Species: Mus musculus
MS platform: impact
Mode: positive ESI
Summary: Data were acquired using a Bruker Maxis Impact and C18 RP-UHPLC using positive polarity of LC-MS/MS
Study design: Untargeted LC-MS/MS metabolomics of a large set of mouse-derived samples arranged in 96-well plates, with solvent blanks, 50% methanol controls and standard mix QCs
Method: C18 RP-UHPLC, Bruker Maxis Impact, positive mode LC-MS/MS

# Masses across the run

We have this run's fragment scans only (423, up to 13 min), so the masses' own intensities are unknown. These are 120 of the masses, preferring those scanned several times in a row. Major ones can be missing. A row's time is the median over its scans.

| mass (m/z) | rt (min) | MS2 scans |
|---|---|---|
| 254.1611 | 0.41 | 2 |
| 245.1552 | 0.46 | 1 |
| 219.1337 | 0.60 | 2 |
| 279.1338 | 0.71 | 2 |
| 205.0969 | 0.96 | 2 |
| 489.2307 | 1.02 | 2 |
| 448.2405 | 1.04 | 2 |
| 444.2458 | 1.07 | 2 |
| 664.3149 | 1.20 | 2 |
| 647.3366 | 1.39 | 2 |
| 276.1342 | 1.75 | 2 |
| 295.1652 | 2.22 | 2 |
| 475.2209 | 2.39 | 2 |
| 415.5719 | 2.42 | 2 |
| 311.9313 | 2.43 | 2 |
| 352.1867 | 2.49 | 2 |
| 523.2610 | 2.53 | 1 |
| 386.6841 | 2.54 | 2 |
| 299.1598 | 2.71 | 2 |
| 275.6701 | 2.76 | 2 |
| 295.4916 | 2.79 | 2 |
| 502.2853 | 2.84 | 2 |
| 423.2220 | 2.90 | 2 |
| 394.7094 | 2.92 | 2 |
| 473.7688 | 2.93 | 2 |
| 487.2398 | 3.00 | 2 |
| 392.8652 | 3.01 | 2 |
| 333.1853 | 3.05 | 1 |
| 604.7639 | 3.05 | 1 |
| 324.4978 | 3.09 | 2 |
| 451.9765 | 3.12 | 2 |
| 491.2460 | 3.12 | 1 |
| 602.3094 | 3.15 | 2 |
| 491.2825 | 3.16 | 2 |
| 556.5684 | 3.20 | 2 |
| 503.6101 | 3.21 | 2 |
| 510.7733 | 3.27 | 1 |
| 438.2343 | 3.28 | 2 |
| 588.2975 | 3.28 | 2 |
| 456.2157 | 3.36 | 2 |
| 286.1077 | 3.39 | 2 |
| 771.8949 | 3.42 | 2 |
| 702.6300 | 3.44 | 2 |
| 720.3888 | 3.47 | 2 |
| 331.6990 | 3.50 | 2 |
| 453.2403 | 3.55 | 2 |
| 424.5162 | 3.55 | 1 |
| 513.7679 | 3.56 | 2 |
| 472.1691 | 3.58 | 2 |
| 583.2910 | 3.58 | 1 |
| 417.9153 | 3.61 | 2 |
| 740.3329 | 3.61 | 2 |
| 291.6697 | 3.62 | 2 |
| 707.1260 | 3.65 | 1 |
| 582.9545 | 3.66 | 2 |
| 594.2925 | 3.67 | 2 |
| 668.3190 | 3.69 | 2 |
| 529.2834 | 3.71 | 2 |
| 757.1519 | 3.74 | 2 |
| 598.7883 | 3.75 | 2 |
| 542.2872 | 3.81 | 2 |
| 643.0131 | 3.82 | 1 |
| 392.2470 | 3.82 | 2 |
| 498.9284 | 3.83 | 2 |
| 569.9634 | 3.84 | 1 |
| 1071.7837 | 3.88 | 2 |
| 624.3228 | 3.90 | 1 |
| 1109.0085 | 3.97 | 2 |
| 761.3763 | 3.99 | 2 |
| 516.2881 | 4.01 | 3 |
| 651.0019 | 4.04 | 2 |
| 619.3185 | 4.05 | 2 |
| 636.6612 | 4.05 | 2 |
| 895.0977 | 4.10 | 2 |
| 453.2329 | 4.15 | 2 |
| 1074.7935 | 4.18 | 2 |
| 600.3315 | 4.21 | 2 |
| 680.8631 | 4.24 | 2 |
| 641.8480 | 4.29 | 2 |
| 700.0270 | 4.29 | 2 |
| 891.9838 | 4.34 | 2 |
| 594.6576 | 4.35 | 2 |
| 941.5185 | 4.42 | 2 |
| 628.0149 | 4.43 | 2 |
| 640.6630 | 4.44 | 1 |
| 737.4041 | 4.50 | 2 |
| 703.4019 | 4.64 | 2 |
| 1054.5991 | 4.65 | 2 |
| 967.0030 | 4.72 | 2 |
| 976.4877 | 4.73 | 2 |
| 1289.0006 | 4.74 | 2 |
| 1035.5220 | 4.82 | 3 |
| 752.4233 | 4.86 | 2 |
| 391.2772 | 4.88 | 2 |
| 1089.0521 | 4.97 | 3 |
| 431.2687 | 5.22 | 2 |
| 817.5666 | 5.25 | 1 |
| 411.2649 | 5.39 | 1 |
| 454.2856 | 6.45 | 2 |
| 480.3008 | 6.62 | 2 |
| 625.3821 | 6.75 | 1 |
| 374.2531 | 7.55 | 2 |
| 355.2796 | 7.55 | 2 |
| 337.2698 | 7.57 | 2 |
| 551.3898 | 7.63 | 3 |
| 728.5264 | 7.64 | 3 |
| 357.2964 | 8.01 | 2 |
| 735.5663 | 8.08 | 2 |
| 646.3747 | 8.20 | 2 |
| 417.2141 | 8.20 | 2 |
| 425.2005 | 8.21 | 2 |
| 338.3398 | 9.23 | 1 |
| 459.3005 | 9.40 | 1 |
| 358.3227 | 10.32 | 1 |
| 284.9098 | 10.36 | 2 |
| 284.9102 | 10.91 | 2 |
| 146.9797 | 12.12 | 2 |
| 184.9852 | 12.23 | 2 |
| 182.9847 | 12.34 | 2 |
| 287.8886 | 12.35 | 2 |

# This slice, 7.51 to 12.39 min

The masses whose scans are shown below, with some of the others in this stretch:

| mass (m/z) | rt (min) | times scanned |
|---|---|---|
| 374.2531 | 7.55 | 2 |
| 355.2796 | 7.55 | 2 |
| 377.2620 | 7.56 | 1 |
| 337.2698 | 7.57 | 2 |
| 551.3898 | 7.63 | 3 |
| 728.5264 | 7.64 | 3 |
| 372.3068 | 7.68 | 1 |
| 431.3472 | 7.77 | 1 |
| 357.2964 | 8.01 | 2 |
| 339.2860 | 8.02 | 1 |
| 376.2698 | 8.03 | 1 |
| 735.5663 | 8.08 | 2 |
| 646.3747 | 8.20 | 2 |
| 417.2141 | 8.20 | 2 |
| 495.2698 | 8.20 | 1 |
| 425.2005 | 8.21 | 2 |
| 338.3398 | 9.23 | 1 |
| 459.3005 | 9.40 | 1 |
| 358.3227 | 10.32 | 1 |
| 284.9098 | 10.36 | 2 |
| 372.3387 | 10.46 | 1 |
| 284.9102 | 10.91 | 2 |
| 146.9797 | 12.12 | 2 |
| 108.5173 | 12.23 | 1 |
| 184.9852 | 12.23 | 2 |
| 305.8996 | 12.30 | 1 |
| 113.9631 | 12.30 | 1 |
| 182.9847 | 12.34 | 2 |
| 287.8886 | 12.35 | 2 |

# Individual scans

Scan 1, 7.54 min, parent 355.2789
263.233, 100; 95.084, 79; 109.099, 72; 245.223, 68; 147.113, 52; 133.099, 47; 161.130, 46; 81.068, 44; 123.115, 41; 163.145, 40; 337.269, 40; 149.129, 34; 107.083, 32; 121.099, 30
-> Not annotated.

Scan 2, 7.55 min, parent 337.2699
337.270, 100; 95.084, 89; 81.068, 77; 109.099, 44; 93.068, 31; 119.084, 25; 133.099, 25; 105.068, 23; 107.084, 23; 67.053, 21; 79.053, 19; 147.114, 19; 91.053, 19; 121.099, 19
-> Tentatively the lipid MG 18:2 (C21H38O4, [M+H-H2O]+).
Peaks:
- m/z 67.053 C5H7+
- m/z 79.053 C6H7+
- m/z 81.068 C6H9+
- m/z 91.053 C7H7+
- m/z 93.068 C7H9+
- m/z 95.084 C7H11+
- m/z 105.068 C8H9+
- m/z 107.084 C8H11+
- m/z 109.099 C8H13+
- m/z 119.084 C9H11+
- m/z 121.099 C9H13+
- m/z 133.099 C10H13+
- m/z 337.270 precursor

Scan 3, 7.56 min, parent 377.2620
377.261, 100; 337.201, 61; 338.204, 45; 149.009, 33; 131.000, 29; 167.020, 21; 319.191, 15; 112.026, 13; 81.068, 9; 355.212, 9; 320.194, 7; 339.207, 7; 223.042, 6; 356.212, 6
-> Composition C21H38NaO4+; not identified further. This ion alone may not settle the call. Much of the strong signal is not assigned to this ion.

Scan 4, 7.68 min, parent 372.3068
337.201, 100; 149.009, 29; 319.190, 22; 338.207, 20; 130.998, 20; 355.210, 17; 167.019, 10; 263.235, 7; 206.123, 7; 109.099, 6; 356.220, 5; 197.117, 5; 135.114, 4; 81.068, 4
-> Composition C21H42NO4+; not identified further. This scan alone may not settle the call. Much of the strong signal is not assigned to this ion.

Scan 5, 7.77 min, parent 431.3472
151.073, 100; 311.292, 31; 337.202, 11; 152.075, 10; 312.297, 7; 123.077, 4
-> Composition C28H47O3+; not identified further. This scan alone may not settle the call. Much of the strong signal is not assigned to this ion.

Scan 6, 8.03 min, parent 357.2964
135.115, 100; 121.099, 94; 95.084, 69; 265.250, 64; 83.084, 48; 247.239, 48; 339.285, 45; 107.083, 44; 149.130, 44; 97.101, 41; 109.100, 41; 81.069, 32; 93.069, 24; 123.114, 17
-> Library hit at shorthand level: MG 18:1 | C21H40O4 | [M+H]+. Double-bond position and branching are not determined. Belongs to monoacylglycerol.
Peaks:
- m/z 81.069 C6H9+
- m/z 83.084 C6H11+
- m/z 93.069 C7H9+
- m/z 95.084 C7H11+
- m/z 97.101 C7H13+
- m/z 107.083 C8H11+
- m/z 109.100 C8H13+
- m/z 121.099 C9H13+
- m/z 135.115 C10H15+
- m/z 149.130 C11H17+
- m/z 247.239 C18H31+
- m/z 265.250 C18H33O+
- m/z 339.285 C21H39O3+

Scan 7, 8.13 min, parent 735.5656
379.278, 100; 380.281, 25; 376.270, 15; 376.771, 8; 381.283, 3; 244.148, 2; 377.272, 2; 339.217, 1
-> Comes out with scan 6, and together they fit one molecule, C21H40O4, as [M+H]+ there and [2M+Na]+ here. The ion is then C42H80NaO8+.

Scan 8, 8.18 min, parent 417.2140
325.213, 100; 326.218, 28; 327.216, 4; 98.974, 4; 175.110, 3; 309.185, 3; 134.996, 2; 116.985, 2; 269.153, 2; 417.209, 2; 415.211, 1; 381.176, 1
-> Ranked ion formulas (unconfirmed): C19H34N2O6P+ 0.14.

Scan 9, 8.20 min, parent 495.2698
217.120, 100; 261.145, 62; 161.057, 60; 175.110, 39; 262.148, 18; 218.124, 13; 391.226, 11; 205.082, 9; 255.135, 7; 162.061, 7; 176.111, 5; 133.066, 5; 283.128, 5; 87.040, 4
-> Best ion formula, uncertain: C30H39O6+.
Peaks:
- m/z 161.057 C10H9O2+
- m/z 175.110 C12H15O+
- m/z 217.120 C14H17O2+
- m/z 255.135 C17H19O2+
- m/z 261.145 C16H21O3+
- m/z 391.226 C26H31O3+

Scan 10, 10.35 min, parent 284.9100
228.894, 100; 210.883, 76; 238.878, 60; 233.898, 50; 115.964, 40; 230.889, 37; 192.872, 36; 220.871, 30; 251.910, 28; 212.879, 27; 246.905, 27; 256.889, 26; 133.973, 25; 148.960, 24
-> Reads as inorganic or metal-containing ion.

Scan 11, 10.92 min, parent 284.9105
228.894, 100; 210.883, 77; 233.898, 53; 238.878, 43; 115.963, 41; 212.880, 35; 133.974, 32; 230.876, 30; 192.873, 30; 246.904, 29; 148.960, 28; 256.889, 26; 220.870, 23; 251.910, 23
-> Reads as inorganic or metal-containing ion.

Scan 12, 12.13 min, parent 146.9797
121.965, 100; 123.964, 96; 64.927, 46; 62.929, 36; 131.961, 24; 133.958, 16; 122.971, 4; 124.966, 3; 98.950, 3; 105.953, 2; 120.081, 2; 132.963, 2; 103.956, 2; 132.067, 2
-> Reads as inorganic or metal-containing ion.

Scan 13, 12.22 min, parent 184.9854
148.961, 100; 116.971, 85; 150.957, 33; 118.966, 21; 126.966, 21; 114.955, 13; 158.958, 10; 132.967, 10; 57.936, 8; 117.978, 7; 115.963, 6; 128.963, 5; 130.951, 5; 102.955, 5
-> Reads as inorganic or metal-containing ion.

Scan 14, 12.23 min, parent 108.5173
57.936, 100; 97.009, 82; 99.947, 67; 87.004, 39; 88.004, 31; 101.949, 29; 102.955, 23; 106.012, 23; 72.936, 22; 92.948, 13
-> Reads as inorganic or metal-containing ion. This scan alone may not settle the call.

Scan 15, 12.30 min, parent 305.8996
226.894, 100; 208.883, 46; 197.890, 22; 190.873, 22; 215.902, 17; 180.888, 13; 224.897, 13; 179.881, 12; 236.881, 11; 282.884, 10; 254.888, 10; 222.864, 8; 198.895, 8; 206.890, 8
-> Reads as inorganic or metal-containing ion.

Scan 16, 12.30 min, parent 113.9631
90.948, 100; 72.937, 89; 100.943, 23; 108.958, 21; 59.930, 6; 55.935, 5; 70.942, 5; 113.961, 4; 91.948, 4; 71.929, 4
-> Reads as inorganic or metal-containing ion.

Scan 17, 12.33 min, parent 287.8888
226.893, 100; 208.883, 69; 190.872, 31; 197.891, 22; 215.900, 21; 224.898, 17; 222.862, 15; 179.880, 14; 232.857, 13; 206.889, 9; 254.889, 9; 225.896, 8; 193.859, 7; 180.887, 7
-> Reads as inorganic or metal-containing ion.

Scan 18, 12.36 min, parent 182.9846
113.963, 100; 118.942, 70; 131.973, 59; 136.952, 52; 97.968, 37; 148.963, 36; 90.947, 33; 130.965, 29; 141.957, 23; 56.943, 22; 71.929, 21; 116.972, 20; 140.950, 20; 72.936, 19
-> Reads as inorganic or metal-containing ion.

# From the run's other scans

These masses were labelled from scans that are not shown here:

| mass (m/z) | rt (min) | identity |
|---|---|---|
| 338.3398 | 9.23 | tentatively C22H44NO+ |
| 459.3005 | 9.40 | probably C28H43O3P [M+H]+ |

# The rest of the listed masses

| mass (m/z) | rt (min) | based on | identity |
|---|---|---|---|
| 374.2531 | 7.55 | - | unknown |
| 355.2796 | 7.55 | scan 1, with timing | probably [M+H]+ of the molecule that gives 337.2698 (tentatively MG 18:2) |
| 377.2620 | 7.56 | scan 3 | probably C21H38NaO4+ (the spectrum may be mixed) |
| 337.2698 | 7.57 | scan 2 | tentatively MG 18:2, C21H38O4 [M+H-H2O]+ |
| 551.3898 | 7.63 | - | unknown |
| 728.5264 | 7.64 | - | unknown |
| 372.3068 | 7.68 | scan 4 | probably C21H42NO4+ (the spectrum may be mixed) |
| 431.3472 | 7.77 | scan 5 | probably C28H47O3+ (the spectrum may be mixed) |
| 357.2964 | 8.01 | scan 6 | putatively MG 18:1, C21H40O4 [M+H]+ |
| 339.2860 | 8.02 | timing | probably [M+H-H2O]+ of the molecule that gives 357.2964 (putatively MG 18:1) |
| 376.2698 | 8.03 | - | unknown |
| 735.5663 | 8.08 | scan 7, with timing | probably [2M+Na]+ of the molecule that gives 357.2964 (putatively MG 18:1) |
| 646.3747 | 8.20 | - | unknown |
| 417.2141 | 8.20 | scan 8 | unknown |
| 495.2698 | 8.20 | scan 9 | tentatively C30H39O6+ |
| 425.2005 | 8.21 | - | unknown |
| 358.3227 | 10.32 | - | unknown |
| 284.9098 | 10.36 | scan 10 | probably an inorganic or metal-containing ion |
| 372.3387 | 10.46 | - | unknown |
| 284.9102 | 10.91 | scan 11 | probably an inorganic or metal-containing ion |
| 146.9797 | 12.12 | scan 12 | probably an inorganic or metal-containing ion |
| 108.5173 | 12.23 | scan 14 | probably an inorganic or metal-containing ion |
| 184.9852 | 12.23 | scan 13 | probably an inorganic or metal-containing ion |
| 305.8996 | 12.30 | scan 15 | probably an inorganic or metal-containing ion |
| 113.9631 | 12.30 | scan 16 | probably an inorganic or metal-containing ion |
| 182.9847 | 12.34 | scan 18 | probably an inorganic or metal-containing ion |
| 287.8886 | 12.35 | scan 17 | probably an inorganic or metal-containing ion |

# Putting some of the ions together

- At 7.57 min, 2 masses probably come from one molecule, tentatively MG 18:2 (C21H38O4): 337.2698 [M+H-H2O]+ and 355.2796 [M+H]+.
- At 8.01 min, 3 masses probably come from one molecule, putatively MG 18:1 (C21H40O4): 357.2964 [M+H]+, 339.2860 [M+H-H2O]+ and 735.5663 [2M+Na]+.